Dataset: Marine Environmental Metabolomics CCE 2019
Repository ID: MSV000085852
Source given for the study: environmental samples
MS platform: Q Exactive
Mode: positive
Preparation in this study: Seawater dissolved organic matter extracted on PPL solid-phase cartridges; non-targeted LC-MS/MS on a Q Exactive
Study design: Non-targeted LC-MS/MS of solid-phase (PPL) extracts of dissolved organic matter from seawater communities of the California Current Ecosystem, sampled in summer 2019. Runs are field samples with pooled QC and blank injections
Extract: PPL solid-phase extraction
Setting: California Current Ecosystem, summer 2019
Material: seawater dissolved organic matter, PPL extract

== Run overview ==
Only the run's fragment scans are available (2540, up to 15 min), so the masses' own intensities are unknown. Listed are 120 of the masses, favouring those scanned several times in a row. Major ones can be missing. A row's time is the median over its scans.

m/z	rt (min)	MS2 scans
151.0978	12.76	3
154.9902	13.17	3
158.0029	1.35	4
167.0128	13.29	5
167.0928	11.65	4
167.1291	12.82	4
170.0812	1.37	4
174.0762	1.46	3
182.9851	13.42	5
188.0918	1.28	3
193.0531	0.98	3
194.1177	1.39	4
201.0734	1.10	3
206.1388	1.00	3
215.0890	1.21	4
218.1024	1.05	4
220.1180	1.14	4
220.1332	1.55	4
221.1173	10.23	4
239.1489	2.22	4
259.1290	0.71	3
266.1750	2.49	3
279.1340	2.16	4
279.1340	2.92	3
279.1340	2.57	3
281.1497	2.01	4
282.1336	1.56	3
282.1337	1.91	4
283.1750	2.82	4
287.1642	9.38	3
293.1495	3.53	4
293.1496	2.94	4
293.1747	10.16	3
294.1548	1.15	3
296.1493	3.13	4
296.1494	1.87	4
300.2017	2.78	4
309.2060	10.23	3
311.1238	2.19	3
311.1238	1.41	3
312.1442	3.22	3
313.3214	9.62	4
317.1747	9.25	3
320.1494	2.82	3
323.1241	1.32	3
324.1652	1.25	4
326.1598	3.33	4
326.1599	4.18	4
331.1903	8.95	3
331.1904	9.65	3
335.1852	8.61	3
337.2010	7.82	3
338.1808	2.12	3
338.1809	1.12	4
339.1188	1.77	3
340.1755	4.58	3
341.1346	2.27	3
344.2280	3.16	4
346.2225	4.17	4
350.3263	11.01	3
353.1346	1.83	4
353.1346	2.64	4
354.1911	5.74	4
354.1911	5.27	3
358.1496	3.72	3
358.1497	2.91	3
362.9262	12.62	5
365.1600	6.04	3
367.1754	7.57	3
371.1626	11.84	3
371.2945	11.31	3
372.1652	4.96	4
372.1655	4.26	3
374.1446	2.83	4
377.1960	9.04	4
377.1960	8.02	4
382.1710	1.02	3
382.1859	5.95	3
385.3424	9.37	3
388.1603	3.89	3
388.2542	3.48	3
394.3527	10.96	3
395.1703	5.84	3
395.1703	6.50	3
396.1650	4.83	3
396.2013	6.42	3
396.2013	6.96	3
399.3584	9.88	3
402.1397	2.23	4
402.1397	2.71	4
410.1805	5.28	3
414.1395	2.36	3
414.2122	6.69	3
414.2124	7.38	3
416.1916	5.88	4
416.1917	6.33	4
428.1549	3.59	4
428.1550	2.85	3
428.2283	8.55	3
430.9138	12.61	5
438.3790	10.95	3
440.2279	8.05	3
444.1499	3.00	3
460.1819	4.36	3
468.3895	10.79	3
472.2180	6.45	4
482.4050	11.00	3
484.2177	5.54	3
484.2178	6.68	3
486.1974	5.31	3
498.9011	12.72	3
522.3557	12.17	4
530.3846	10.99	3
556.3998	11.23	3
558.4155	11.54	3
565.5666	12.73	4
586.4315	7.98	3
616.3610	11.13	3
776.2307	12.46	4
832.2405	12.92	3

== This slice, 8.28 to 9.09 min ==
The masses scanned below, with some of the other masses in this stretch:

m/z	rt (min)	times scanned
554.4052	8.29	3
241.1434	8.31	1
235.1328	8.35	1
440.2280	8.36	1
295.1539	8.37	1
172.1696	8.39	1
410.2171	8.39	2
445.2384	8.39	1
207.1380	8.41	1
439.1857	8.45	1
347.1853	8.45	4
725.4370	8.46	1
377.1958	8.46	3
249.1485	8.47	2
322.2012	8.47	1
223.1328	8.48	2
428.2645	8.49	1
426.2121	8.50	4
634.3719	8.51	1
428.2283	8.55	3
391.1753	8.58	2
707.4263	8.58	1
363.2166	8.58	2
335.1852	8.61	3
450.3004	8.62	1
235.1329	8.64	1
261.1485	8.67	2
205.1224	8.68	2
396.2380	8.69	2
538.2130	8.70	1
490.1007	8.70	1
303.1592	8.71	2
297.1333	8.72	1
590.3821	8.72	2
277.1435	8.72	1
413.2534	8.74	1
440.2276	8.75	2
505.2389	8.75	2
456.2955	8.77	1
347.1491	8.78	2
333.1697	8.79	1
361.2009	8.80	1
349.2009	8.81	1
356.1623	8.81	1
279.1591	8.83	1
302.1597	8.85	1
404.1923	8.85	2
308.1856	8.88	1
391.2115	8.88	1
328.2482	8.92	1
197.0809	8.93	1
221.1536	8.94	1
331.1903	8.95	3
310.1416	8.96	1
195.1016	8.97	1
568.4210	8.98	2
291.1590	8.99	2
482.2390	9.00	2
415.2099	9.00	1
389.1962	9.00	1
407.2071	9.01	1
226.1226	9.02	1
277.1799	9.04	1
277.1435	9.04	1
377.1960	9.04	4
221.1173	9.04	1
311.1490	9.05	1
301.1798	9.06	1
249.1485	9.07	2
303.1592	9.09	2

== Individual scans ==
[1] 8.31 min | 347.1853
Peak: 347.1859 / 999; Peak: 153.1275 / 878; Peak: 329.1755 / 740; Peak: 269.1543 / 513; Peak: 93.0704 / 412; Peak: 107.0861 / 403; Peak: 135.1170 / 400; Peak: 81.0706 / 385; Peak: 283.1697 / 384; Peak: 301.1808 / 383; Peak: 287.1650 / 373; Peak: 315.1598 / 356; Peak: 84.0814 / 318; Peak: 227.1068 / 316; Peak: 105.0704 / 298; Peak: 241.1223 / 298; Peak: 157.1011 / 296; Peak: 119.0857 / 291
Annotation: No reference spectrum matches. No confident formula. Neutral losses: H2O to 329.1755, CH2O2 to 301.1808, C2H4O2 to 287.1650, CH2O2 + H2O to 283.1697. Small ions: 157.1011 C12H13+, 153.1275 C10H17O+, 135.1170 C10H15+, 119.0857 C9H11+, 107.0861 C8H11+, 105.0704 C8H9+, 93.0704 C7H9+, 84.0814 C5H10N+. Commonly read as 84.0814 (lysine or pipecolate immonium), though other structures fit.

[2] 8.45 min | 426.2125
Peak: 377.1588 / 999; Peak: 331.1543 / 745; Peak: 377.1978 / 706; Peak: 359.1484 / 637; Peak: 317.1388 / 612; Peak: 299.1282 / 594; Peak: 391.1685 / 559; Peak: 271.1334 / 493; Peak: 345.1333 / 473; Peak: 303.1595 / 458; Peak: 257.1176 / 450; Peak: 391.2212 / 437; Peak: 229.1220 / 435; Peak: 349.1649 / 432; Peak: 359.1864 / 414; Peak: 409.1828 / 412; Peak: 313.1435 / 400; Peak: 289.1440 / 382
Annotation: Composition C21H32NO8+; not identified further.
Peaks: 229.1220 C15H17O2+ (C6H15NO6 lost) | 289.1440 C17H21O4+ (C4H11NO4 lost) | 299.1282 C18H19O4+ | 303.1595 C18H23O4+ (C3H9NO4 lost) | 313.1435 C19H21O4+ | 317.1388 C18H21O5+ | 331.1543 C19H23O5+ | 345.1333 C19H21O6+ | 349.1649 C19H25O6+ (C2H7NO2 lost)

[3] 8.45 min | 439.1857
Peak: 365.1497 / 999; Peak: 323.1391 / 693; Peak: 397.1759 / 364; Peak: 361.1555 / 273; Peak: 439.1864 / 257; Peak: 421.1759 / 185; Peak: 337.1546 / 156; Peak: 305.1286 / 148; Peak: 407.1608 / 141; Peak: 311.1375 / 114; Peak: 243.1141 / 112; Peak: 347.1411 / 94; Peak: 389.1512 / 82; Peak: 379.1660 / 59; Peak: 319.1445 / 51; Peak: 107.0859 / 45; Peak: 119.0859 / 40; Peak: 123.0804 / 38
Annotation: Likely formula C24H26N2O6 ([M+H]+, ion C24H27N2O6+).
Peaks: 107.0859 C8H11+ | 243.1141 C14H15N2O2+ (C10H12O4 lost) | 305.1286 C19H17N2O2+ (C5H10O4 lost) | 311.1375 C15H21NO6+• | 319.1445 C20H19N2O2+ (C4H8O4 lost) | 323.1391 C19H19N2O3+ (C5H8O3 lost) | 337.1546 C20H21N2O3+ (C4H6O3 lost) | 361.1555 C22H21N2O3+ (C2H6O3 lost) | 365.1497 C21H21N2O4+ (C3H6O2 lost) | 379.1660 C22H23N2O4+ (C2H4O2 lost) | 389.1512 C23H21N2O4+ | 397.1759 C22H25N2O5+ (C2H2O lost) | 407.1608 C23H23N2O5+ (CH4O lost) | 421.1759 C24H25N2O5+ (H2O lost) | 439.1864 C24H27N2O6+ precursor

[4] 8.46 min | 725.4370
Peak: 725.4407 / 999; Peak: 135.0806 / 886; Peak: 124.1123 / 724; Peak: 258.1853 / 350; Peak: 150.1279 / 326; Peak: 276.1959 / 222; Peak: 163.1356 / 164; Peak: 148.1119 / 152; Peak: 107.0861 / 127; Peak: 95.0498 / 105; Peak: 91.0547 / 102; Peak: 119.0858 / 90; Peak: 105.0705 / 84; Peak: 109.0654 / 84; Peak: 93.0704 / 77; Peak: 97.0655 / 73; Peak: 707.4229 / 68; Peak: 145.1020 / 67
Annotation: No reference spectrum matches. Tentative formulas, best first: C41H61N2O9+, score 0.48. Small ions: 150.1279 C10H16N+, 148.1119 C10H14N+, 135.0806 C9H11O+, 124.1123 C8H14N+, 119.0858 C9H11+, 109.0654 C7H9O+, 107.0861 C8H11+, 105.0705 C8H9+, 97.0655 C6H9O+, 95.0498 C6H7O+, 93.0704 C7H9+, 91.0547 C7H7+.

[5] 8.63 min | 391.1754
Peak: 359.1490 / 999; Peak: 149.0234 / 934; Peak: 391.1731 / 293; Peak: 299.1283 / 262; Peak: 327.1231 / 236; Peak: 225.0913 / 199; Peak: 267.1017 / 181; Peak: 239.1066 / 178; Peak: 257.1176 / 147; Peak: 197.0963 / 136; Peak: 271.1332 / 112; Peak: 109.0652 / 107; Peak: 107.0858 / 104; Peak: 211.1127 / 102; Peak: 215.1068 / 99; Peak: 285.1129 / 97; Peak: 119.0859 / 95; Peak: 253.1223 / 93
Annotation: Likely formula C21H26O7 ([M+H]+, ion C21H27O7+).
Peaks: 107.0858 C8H11+ | 109.0652 C7H9O+ | 119.0859 C9H11+ | 149.0234 C8H5O3+ | 197.0963 C14H13O+ (C7H14O6 lost) | 211.1127 C15H15O+ (C6H12O6 lost) | 215.1068 C14H15O2+ (C7H12O5 lost) | 225.0913 C15H13O2+ (C6H14O5 lost) | 239.1066 C16H15O2+ (C5H12O5 lost) | 253.1223 C17H17O2+ (C4H10O5 lost) | 257.1176 C16H17O3+ (C5H10O4 lost) | 271.1332 C17H19O3+ (C4H8O4 lost) | 285.1129 C17H17O4+ (C4H10O3 lost) | 299.1283 C18H19O4+ (C3H8O3 lost) | 327.1231 C19H19O5+ | 359.1490 C20H23O6+ (CH4O lost) | 391.1731 C21H27O7+ precursor

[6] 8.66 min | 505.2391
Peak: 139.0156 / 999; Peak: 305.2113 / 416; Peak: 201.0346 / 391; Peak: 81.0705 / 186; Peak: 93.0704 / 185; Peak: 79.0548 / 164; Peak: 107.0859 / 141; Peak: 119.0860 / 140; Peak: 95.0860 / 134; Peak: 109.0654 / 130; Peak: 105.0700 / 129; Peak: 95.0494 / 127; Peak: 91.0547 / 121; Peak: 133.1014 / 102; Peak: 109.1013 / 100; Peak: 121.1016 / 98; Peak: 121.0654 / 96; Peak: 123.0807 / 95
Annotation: Ion formula probably C25H38NaO9+. This ion alone may not settle the call.
Peaks: 79.0548 C6H7+ | 81.0705 C6H9+ | 91.0547 C7H7+ | 93.0704 C7H9+ | 95.0494 C6H7O+ | 95.0860 C7H11+ | 105.0700 C8H9+ | 107.0859 C8H11+ | 109.0654 C7H9O+ | 109.1013 C8H13+ | 119.0860 C9H11+ | 121.0654 C8H9O+ | 121.1016 C9H13+ | 123.0807 C8H11O+ | 305.2113 C19H29O3+

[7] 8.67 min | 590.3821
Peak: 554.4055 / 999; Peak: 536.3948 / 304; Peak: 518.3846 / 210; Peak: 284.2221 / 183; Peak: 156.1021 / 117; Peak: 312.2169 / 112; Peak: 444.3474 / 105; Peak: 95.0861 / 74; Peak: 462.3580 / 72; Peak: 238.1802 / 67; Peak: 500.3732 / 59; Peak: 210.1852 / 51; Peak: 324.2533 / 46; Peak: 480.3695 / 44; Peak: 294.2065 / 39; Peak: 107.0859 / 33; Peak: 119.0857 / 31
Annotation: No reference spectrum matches. No confident formula. Neutral losses: HCl to 554.4055. Small ions: 156.1021 C8H14NO2+, 95.0861 C7H11+.

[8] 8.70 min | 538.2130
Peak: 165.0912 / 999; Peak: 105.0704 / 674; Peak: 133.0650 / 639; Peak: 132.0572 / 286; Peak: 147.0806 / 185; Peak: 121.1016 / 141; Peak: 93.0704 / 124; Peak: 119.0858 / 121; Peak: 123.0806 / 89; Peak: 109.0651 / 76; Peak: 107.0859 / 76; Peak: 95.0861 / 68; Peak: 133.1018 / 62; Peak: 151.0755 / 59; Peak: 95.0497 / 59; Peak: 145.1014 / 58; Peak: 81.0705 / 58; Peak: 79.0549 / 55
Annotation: Likely formula C22H32O14 ([M+NH4]+, ion C22H36NO14+).
Peaks: 79.0549 C6H7+ | 81.0705 C6H9+ | 93.0704 C7H9+ | 95.0497 C6H7O+ | 95.0861 C7H11+ | 105.0704 C8H9+ | 107.0859 C8H11+ | 109.0651 C7H9O+ | 119.0858 C9H11+ | 121.1016 C9H13+ | 123.0806 C8H11O+ | 132.0572 C9H8O+• | 133.0650 C9H9O+ | 147.0806 C10H11O+ | 151.0755 C9H11O2+ | 165.0912 C10H13O2+

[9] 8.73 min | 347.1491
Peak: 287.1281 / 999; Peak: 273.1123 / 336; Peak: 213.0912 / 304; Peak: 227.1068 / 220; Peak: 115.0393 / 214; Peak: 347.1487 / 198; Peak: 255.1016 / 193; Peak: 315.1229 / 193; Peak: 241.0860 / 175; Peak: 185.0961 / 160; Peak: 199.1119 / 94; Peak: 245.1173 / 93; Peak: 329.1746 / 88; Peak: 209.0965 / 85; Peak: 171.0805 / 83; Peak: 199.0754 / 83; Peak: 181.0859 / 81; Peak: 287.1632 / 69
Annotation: Ion formula probably C19H23O6+.
Peaks: 115.0393 C5H7O3+ | 171.0805 C12H11O+ (C7H12O5 lost) | 181.0859 C10H13O3+ (C9H10O3 lost) | 185.0961 C13H13O+ (C6H10O5 lost) | 199.0754 C13H11O2+ (C6H12O4 lost) | 199.1119 C14H15O+ (C5H8O5 lost) | 209.0965 C15H13O+ (C4H10O5 lost) | 213.0912 C14H13O2+ (C5H10O4 lost) | 227.1068 C15H15O2+ (C4H8O4 lost) | 241.0860 C15H13O3+ (C4H10O3 lost) | 245.1173 C15H17O3+ (C4H6O3 lost) | 255.1016 C16H15O3+ (C3H8O3 lost) | 273.1123 C16H17O4+ (C3H6O2 lost) | 287.1281 C17H19O4+ (C2H4O2 lost) | 315.1229 C18H19O5+ (CH4O lost) | 347.1487 C19H23O6+ precursor

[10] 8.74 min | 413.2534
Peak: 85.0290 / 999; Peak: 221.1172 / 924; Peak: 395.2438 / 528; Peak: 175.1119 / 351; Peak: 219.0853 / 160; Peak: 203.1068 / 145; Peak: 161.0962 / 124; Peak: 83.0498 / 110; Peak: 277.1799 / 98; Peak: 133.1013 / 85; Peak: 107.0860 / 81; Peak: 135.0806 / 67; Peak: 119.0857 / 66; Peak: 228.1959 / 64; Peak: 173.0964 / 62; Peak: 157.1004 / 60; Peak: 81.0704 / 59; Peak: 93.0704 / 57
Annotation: Ion formula probably C22H37O7+.
Peaks: 81.0704 C6H9+ | 83.0498 C5H7O+ | 85.0290 C4H5O2+ | 93.0704 C7H9+ | 107.0860 C8H11+ | 119.0857 C9H11+ | 135.0806 C9H11O+ | 161.0962 C11H13O+ | 173.0964 C12H13O+ | 175.1119 C12H15O+ | 203.1068 C13H15O2+ | 221.1172 C13H17O3+ (C9H20O4 lost) | 277.1799 C17H25O3+ (C5H12O4 lost) | 395.2438 C22H35O6+ (H2O lost)

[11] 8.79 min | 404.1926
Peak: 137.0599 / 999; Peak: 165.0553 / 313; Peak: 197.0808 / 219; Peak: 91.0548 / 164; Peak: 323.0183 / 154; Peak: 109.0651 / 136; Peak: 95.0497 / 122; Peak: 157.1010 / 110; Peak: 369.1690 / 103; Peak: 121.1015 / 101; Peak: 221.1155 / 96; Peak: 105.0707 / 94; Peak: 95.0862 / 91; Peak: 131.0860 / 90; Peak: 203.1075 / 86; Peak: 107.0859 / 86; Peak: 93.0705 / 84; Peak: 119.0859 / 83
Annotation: Likely formula C18H26O9 ([M+NH4]+, ion C18H30NO9+). This scan alone may not settle the call.
Peaks: 91.0548 C7H7+ | 93.0705 C7H9+ | 95.0497 C6H7O+ | 95.0862 C7H11+ | 105.0707 C8H9+ | 107.0859 C8H11+ | 109.0651 C7H9O+ | 119.0859 C9H11+ | 121.1015 C9H13+ | 131.0860 C10H11+ | 137.0599 C8H9O2+ | 157.1010 C12H13+ | 165.0553 C9H9O3+ | 197.0808 C10H13O4+ | 203.1075 C13H15O2+

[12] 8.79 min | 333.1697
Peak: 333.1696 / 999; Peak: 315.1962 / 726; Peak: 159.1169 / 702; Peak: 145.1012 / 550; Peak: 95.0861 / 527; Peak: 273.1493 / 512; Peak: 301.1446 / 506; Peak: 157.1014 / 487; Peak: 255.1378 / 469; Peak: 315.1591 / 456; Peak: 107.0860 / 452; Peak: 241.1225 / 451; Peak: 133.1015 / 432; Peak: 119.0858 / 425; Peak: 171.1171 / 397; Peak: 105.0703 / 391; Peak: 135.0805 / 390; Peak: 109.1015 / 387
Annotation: Composition C19H25O5+; not identified further.
Peaks: 95.0861 C7H11+ | 105.0703 C8H9+ | 107.0860 C8H11+ | 109.1015 C8H13+ | 119.0858 C9H11+ | 135.0805 C9H11O+ (C10H14O4 lost) | 157.1014 C12H13+ (C7H12O5 lost) | 159.1169 C12H15+ (C7H10O5 lost) | 171.1171 C13H15+ (C6H10O5 lost) | 241.1225 C16H17O2+ (C3H8O3 lost) | 255.1378 C17H19O2+ (C2H6O3 lost) | 273.1493 C17H21O3+ (C2H4O2 lost) | 301.1446 C18H21O4+ (CH4O lost) | 315.1591 C19H23O4+ (H2O lost) | 333.1696 C19H25O5+ precursor

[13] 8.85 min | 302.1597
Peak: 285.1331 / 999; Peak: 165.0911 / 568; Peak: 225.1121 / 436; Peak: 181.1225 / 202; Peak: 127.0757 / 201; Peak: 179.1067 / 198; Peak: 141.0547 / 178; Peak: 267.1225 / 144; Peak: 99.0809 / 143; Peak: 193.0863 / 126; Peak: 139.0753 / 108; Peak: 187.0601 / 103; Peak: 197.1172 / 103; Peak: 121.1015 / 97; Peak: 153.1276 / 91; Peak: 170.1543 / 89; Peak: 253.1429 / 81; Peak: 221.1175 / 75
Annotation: Likely formula C14H20O6 ([M+NH4]+, ion C14H24NO6+).
Peaks: 99.0809 C6H11O+ | 121.1015 C9H13+ (C5H11NO6 lost) | 127.0757 C7H11O2+ (C7H13NO4 lost) | 139.0753 C8H11O2+ (C6H13NO4 lost) | 141.0547 C7H9O3+ (C7H15NO3 lost) | 153.1276 C10H17O+ (C4H7NO5 lost) | 165.0911 C10H13O2+ (C4H11NO4 lost) | 170.1543 C10H20NO+ (C4H4O5 lost) | 179.1067 C11H15O2+ (C3H9NO4 lost) | 181.1225 C11H17O2+ (C3H7NO4 lost) | 187.0601 C8H11O5+ (C6H13NO lost) | 193.0863 C11H13O3+ | 197.1172 C11H17O3+ (C3H7NO3 lost) | 221.1175 C13H17O3+ | 225.1121 C12H17O4+ (C2H7NO2 lost) | 267.1225 C14H19O5+ (H2O + NH3 lost) | 285.1331 C14H21O6+ (NH3 lost)

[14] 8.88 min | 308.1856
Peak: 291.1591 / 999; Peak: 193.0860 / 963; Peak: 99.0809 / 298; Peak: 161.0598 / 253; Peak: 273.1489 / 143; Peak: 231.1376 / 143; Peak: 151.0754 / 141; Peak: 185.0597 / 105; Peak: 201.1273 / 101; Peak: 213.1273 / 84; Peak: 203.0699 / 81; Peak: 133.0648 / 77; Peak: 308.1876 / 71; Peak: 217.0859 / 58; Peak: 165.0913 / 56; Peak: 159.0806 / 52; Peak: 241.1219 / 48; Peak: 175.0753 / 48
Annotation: Likely formula C17H22O4 ([M+NH4]+, ion C17H26NO4+).
Peaks: 99.0809 C6H11O+ | 133.0648 C9H9O+ (C8H17NO3 lost) | 151.0754 C9H11O2+ (C8H15NO2 lost) | 159.0806 C11H11O+ (C6H15NO3 lost) | 161.0598 C10H9O2+ (C7H17NO2 lost) | 165.0913 C10H13O2+ (C7H13NO2 lost) | 175.0753 C11H11O2+ (C6H15NO2 lost) | 193.0860 C11H13O3+ (C6H13NO lost) | 201.1273 C14H17O+ (C3H9NO3 lost) | 213.1273 C15H17O+ | 231.1376 C15H19O2+ (C2H7NO2 lost) | 241.1219 C16H17O2+ | 273.1489 C17H21O3+ (H2O + NH3 lost) | 291.1591 C17H23O4+ (NH3 lost) | 308.1876 C17H26NO4+ precursor

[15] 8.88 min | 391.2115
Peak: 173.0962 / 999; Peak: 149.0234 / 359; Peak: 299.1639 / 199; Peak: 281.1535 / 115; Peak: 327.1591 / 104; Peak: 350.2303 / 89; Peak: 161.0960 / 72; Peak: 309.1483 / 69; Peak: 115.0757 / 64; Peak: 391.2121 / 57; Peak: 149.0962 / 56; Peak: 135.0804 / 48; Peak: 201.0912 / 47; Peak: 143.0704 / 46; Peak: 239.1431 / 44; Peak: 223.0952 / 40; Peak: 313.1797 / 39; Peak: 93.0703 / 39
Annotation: Composition C22H31O6+; not identified further.
Peaks: 115.0757 C6H11O2+ | 135.0804 C9H11O+ | 143.0704 C7H11O3+ | 149.0234 C8H5O3+ | 149.0962 C10H13O+ | 161.0960 C11H13O+ | 173.0962 C12H13O+ | 201.0912 C13H13O2+ (C9H18O4 lost) | 239.1431 C17H19O+ (C5H12O5 lost) | 281.1535 C19H21O2+ | 299.1639 C19H23O3+ (C3H8O3 lost) | 309.1483 C20H21O3+ | 327.1591 C20H23O4+ | 391.2121 C22H31O6+ precursor

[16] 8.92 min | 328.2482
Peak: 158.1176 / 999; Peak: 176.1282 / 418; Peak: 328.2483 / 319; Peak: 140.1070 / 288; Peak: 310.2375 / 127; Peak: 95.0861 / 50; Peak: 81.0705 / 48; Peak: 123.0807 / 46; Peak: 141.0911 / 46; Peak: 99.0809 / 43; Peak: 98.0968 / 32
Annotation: [M+H]+ of C18H33NO4; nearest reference CC(C)CC1NC(=O)CCCCCCCC(C)OC(=O)CC1O, or a close isomer.
Peaks: 123.0807 C8H11O+ | 140.1070 C8H14NO+ (C10H20O3 lost) | 158.1176 C8H16NO2+ (C10H18O2 lost) | 176.1282 C8H18NO3+ (C10H16O lost) | 310.2375 C18H32NO3+ (H2O lost) | 328.2483 C18H34NO4+ precursor

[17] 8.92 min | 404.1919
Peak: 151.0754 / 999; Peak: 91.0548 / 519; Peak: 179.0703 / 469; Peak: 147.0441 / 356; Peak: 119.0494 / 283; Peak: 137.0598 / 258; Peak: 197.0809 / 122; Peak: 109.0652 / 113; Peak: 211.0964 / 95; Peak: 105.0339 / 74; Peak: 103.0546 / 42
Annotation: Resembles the [M+NH4]+ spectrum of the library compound (COc1c(CCC(=O)O)cccc1OC1OC(CO)C(O)C(O)C1O, m/z 376.1602); the precursor differs by +C2H4. Formula C18H26O9, [M+NH4]+. The link is tentative.
Peaks: 91.0548 C7H7+ | 103.0546 C8H7+ | 109.0652 C7H9O+ | 119.0494 C8H7O+ | 137.0598 C8H9O2+ | 151.0754 C9H11O2+ | 179.0703 C10H11O3+ | 197.0809 C10H13O4+

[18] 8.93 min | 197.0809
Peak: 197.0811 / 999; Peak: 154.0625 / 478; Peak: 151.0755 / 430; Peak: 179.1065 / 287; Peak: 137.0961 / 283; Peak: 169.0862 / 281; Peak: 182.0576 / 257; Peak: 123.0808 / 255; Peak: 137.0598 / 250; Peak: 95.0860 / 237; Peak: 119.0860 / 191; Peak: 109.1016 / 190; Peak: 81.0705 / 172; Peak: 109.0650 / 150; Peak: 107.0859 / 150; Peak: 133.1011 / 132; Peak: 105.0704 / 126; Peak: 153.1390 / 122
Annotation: Likely formula C10H12O4 ([M+H]+, ion C10H13O4+).
Peaks: 81.0705 C6H9+ (C4H4O4 lost) | 95.0860 C7H11+ (C3H2O4 lost) | 105.0704 C8H9+ (C2H4O4 lost) | 107.0859 C8H11+ (C2H2O4 lost) | 109.0650 C7H9O+ (C3H4O3 lost) | 109.1016 C8H13+ (C2O4 lost) | 119.0860 C9H11+ (CH2O4 lost) | 123.0808 C8H11O+ (C2H2O3 lost) | 137.0598 C8H9O2+ (C2H4O2 lost) | 151.0755 C9H11O2+ (CH2O2 lost) | 154.0625 C8H10O3+• | 169.0862 C9H13O3+ (CO lost) | 182.0576 C9H10O4+• | 197.0811 C10H13O4+ precursor
Ranked candidates for C10H12O4 [M+H]+: 2,6-dimethoxy-3,5-dimethylcyclohexa-2,5-diene-1,4-dione, COC1=C(C)C(=O)C(C)=C(OC)C1=O (0.08) | Cantharidin, CC12C(=O)OC(=O)C1(C)C1CCC2O1 (0.04) | Aurantiogliocladin, COC1=C(OC)C(=O)C(C)=C(C)C1=O (0.04) | none of these (0.84)

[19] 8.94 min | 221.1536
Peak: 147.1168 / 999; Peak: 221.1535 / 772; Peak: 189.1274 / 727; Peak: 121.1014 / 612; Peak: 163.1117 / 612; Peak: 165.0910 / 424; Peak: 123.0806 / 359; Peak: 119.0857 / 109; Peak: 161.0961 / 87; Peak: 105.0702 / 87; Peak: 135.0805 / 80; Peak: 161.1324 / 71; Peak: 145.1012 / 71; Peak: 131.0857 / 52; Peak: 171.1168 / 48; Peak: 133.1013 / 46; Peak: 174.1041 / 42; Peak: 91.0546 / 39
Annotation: Composition C14H21O2+; not identified further.
Peaks: 105.0702 C8H9+ (C6H12O2 lost) | 119.0857 C9H11+ (C5H10O2 lost) | 121.1014 C9H13+ (C5H8O2 lost) | 123.0806 C8H11O+ (C6H10O lost) | 131.0857 C10H11+ (C4H10O2 lost) | 135.0805 C9H11O+ (C5H10O lost) | 147.1168 C11H15+ (C3H6O2 lost) | 161.0961 C11H13O+ (C3H8O lost) | 161.1324 C12H17+ (C2H4O2 lost) | 163.1117 C11H15O+ (C3H6O lost) | 165.0910 C10H13O2+ (C4H8 lost) | 171.1168 C13H15+ | 189.1274 C13H17O+ (CH4O lost) | 221.1535 C14H21O2+ precursor

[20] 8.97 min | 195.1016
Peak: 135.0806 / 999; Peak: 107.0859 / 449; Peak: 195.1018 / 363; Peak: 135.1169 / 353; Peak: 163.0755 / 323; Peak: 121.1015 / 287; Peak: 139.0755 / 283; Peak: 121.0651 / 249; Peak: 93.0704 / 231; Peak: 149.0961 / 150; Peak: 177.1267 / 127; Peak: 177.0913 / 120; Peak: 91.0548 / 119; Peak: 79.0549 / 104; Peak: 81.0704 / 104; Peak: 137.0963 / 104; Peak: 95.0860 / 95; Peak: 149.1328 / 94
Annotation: Composition C11H15O3+; not identified further.
Peaks: 79.0549 C6H7+ (C5H8O3 lost) | 81.0704 C6H9+ (C5H6O3 lost) | 91.0548 C7H7+ (C4H8O3 lost) | 93.0704 C7H9+ (C4H6O3 lost) | 95.0860 C7H11+ (C4H4O3 lost) | 107.0859 C8H11+ (C3H4O3 lost) | 121.0651 C8H9O+ (C3H6O2 lost) | 121.1015 C9H13+ (C2H2O3 lost) | 135.0806 C9H11O+ (C2H4O2 lost) | 137.0963 C9H13O+ (C2H2O2 lost) | 139.0755 C8H11O2+ (C3H4O lost) | 149.0961 C10H13O+ (CH2O2 lost) | 163.0755 C10H11O2+ (CH4O lost) | 177.0913 C11H13O2+ (H2O lost) | 195.1018 C11H15O3+ precursor

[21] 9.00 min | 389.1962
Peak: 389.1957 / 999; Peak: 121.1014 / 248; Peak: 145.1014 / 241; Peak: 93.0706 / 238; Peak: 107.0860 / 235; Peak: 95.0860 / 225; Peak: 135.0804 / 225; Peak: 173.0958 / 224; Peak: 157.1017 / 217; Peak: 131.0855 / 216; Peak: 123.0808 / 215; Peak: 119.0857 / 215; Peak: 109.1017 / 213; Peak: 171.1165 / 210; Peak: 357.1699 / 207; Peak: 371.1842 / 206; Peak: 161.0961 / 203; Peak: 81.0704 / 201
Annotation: Composition C22H29O6+; not identified further.
Peaks: 81.0704 C6H9+ | 93.0706 C7H9+ | 95.0860 C7H11+ | 107.0860 C8H11+ | 109.1017 C8H13+ | 119.0857 C9H11+ | 121.1014 C9H13+ | 123.0808 C8H11O+ | 131.0855 C10H11+ | 135.0804 C9H11O+ | 157.1017 C12H13+ | 161.0961 C11H13O+ | 171.1165 C13H15+ | 173.0958 C12H13O+ | 357.1699 C21H25O5+ (CH4O lost) | 389.1957 C22H29O6+ precursor

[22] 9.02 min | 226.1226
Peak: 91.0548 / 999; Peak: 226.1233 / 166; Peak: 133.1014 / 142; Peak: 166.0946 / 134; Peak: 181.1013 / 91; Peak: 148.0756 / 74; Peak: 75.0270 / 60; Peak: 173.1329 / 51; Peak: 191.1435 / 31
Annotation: Composition C15H16NO+; not identified further.
Peaks: 91.0548 C7H7+ (C8H9NO lost) | 148.0756 C9H10NO+ (C6H6 lost) | 181.1013 C14H13+ (CH3NO lost) | 226.1233 C15H16NO+ precursor

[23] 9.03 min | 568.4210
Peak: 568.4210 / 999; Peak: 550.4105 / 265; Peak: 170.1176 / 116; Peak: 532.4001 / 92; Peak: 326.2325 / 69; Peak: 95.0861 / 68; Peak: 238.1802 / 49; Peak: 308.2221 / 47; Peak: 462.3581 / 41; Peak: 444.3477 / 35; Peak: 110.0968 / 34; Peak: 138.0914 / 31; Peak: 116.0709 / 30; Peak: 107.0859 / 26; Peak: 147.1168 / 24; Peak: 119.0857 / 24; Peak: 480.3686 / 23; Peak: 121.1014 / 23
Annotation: Composition C32H58NO7+; not identified further.
Peaks: 95.0861 C7H11+ | 107.0859 C8H11+ | 110.0968 C7H12N+ | 116.0709 C5H10NO2+ | 119.0857 C9H11+ | 121.1014 C9H13+ | 138.0914 C8H12NO+ | 147.1168 C11H15+ | 170.1176 C9H16NO2+ | 238.1802 C14H24NO2+ | 308.2221 C18H30NO3+ | 326.2325 C18H32NO4+ | 462.3581 C28H48NO4+ (C4H10O3 lost) | 480.3686 C28H50NO5+ (C4H8O2 lost) | 532.4001 C32H54NO5+ (2 H2O lost) | 550.4105 C32H56NO6+ (H2O lost) | 568.4210 C32H58NO7+ precursor

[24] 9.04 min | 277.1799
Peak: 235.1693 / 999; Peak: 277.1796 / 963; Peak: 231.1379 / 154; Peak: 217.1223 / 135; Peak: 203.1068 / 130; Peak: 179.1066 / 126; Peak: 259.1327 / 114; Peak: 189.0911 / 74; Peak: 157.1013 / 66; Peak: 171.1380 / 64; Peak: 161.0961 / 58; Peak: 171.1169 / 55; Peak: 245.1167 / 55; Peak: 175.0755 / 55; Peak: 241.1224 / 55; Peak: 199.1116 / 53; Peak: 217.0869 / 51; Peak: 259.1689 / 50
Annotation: Composition C17H25O3+; not identified further.
Peaks: 157.1013 C12H13+ (C5H12O3 lost) | 161.0961 C11H13O+ (C6H12O2 lost) | 171.1169 C13H15+ (C4H10O3 lost) | 171.1380 C10H19O2+ (C7H6O lost) | 175.0755 C11H11O2+ (C6H14O lost) | 179.1066 C11H15O2+ (C6H10O lost) | 189.0911 C12H13O2+ (C5H12O lost) | 199.1116 C14H15O+ | 203.1068 C13H15O2+ (C4H10O lost) | 217.1223 C14H17O2+ (C3H8O lost) | 231.1379 C15H19O2+ (C2H6O lost) | 235.1693 C15H23O2+ (C2H2O lost) | 259.1689 C17H23O2+ (H2O lost) | 277.1796 C17H25O3+ precursor

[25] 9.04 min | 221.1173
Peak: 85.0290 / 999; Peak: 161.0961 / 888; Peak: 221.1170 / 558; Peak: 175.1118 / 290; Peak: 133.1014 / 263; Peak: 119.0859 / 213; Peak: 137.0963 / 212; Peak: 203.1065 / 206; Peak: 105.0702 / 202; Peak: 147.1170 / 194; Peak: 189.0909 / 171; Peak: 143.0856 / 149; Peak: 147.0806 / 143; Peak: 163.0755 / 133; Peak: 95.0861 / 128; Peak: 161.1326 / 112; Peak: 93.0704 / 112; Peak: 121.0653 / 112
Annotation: Composition C13H17O3+; not identified further.
Peaks: 85.0290 C4H5O2+ (C9H12O lost) | 93.0704 C7H9+ (C6H8O3 lost) | 95.0861 C7H11+ (C6H6O3 lost) | 105.0702 C8H9+ (C5H8O3 lost) | 119.0859 C9H11+ (C4H6O3 lost) | 121.0653 C8H9O+ (C5H8O2 lost) | 137.0963 C9H13O+ (C4H4O2 lost) | 143.0856 C11H11+ (C2H6O3 lost) | 147.0806 C10H11O+ (C3H6O2 lost) | 147.1170 C11H15+ (C2H2O3 lost) | 161.0961 C11H13O+ (C2H4O2 lost) | 163.0755 C10H11O2+ (C3H6O lost) | 175.1118 C12H15O+ (CH2O2 lost) | 189.0909 C12H13O2+ (CH4O lost) | 203.1065 C13H15O2+ (H2O lost) | 221.1170 C13H17O3+ precursor

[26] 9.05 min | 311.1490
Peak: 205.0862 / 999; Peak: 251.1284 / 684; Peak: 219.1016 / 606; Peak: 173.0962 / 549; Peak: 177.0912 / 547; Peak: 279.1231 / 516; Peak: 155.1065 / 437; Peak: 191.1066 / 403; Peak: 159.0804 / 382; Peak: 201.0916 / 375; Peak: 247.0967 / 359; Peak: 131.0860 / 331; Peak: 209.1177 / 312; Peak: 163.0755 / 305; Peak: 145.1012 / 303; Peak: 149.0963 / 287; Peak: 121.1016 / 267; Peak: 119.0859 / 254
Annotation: Likely formula C16H22O6 ([M+H]+, ion C16H23O6+).
Peaks: 119.0859 C9H11+ (C7H12O6 lost) | 121.1016 C9H13+ (C7H10O6 lost) | 131.0860 C10H11+ (C6H12O6 lost) | 149.0963 C10H13O+ (C6H10O5 lost) | 155.1065 C9H15O2+ (C7H8O4 lost) | 159.0804 C11H11O+ (C5H12O5 lost) | 163.0755 C10H11O2+ (C6H12O4 lost) | 173.0962 C12H13O+ (C4H10O5 lost) | 177.0912 C11H13O2+ (C5H10O4 lost) | 191.1066 C12H15O2+ (C4H8O4 lost) | 201.0916 C13H13O2+ | 205.0862 C12H13O3+ (C4H10O3 lost) | 209.1177 C12H17O3+ (C4H6O3 lost) | 219.1016 C13H15O3+ (C3H8O3 lost) | 247.0967 C14H15O4+ | 251.1284 C14H19O4+ (C2H4O2 lost) | 279.1231 C15H19O5+ (CH4O lost)
Ranked candidates for C16H22O6 [M+H]+: COC(=O)CCc1oc(CCCC(C)=O)c(C)c1C(=O)OC (0.07) | trimethyl 6,7-dimethylidenecyclooctane-1,1,4-tricarboxylate, C=C1CC(C(=O)OC)CCC(C(=O)OC)(C(=O)OC)CC1=C (0.03) | none of these (0.90)

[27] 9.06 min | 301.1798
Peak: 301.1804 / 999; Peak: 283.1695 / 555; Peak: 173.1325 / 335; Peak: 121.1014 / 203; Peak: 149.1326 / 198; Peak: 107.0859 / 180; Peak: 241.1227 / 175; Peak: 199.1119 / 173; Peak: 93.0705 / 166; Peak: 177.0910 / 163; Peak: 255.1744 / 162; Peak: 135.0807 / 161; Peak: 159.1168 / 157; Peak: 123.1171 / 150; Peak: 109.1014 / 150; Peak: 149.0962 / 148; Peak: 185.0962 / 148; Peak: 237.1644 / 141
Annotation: Composition C19H25O3+; not identified further.
Peaks: 93.0705 C7H9+ | 107.0859 C8H11+ (C11H14O3 lost) | 109.1014 C8H13+ (C11H12O3 lost) | 121.1014 C9H13+ (C10H12O3 lost) | 123.1171 C9H15+ (C10H10O3 lost) | 135.0807 C9H11O+ (C10H14O2 lost) | 149.0962 C10H13O+ (C9H12O2 lost) | 149.1326 C11H17+ (C8H8O3 lost) | 159.1168 C12H15+ (C7H10O3 lost) | 173.1325 C13H17+ (C6H8O3 lost) | 177.0910 C11H13O2+ (C8H12O lost) | 185.0962 C13H13O+ (C6H12O2 lost) | 199.1119 C14H15O+ (C5H10O2 lost) | 237.1644 C18H21+ (CH2O2 + H2O lost) | 241.1227 C16H17O2+ (C3H8O lost) | 255.1744 C18H23O+ (CH2O2 lost) | 283.1695 C19H23O2+ (H2O lost) | 301.1804 C19H25O3+ precursor

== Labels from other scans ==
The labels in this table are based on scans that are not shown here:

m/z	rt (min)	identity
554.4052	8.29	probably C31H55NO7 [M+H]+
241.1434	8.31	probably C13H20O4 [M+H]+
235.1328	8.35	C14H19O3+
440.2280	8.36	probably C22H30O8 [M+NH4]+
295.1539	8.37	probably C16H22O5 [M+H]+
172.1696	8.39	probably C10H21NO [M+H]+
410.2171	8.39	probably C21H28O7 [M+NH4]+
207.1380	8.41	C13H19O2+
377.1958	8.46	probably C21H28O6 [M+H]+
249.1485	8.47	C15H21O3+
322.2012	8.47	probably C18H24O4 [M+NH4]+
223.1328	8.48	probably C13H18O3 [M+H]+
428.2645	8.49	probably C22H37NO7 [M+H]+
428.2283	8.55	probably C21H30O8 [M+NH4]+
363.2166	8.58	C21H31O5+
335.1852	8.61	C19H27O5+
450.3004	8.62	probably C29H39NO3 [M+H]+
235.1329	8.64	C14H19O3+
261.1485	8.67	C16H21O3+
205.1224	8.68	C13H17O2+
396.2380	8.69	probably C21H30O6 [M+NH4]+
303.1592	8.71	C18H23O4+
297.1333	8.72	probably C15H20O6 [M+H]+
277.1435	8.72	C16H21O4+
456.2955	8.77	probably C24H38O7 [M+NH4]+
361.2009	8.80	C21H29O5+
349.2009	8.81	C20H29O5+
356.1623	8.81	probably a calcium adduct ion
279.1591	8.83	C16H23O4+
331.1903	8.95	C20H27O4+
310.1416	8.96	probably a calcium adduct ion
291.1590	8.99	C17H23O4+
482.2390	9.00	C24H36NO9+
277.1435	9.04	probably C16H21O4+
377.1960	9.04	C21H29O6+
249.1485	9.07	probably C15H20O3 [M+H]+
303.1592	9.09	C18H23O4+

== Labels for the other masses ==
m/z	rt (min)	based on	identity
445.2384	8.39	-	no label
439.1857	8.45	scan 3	probably C24H26N2O6 [M+H]+
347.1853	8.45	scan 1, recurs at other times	no label (perhaps background, or a peak's tail)
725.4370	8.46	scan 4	no label
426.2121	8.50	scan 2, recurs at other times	C21H32NO8+ (perhaps background, or a peak's tail)
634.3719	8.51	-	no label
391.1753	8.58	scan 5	probably C21H26O7 [M+H]+
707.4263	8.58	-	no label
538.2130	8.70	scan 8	probably C22H32O14 [M+NH4]+
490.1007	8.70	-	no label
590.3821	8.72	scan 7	no label
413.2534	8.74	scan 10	tentatively C22H37O7+
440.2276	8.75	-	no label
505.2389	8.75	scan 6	tentatively C25H38NaO9+
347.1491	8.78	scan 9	tentatively C19H23O6+
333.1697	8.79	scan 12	C19H25O5+
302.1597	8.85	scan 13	probably C14H20O6 [M+NH4]+
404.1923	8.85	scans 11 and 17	probably C18H26O9 [M+NH4]+
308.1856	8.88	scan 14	probably C17H22O4 [M+NH4]+
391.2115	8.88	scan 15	C22H31O6+
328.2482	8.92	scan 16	tentatively CC(C)CC1NC(=O)CCCCCCCC(C)OC(=O)CC1O or an isomer, C18H33NO4 [M+H]+
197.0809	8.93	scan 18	probably C10H12O4 [M+H]+
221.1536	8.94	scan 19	C14H21O2+
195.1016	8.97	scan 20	C11H15O3+
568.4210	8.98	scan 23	C32H58NO7+
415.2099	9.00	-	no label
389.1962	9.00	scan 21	C22H29O6+
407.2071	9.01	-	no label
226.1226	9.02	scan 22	C15H16NO+
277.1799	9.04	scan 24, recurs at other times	C17H25O3+ (perhaps background, or a peak's tail)
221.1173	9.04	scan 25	C13H17O3+
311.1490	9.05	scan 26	probably C16H22O6 [M+H]+
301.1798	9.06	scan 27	C19H25O3+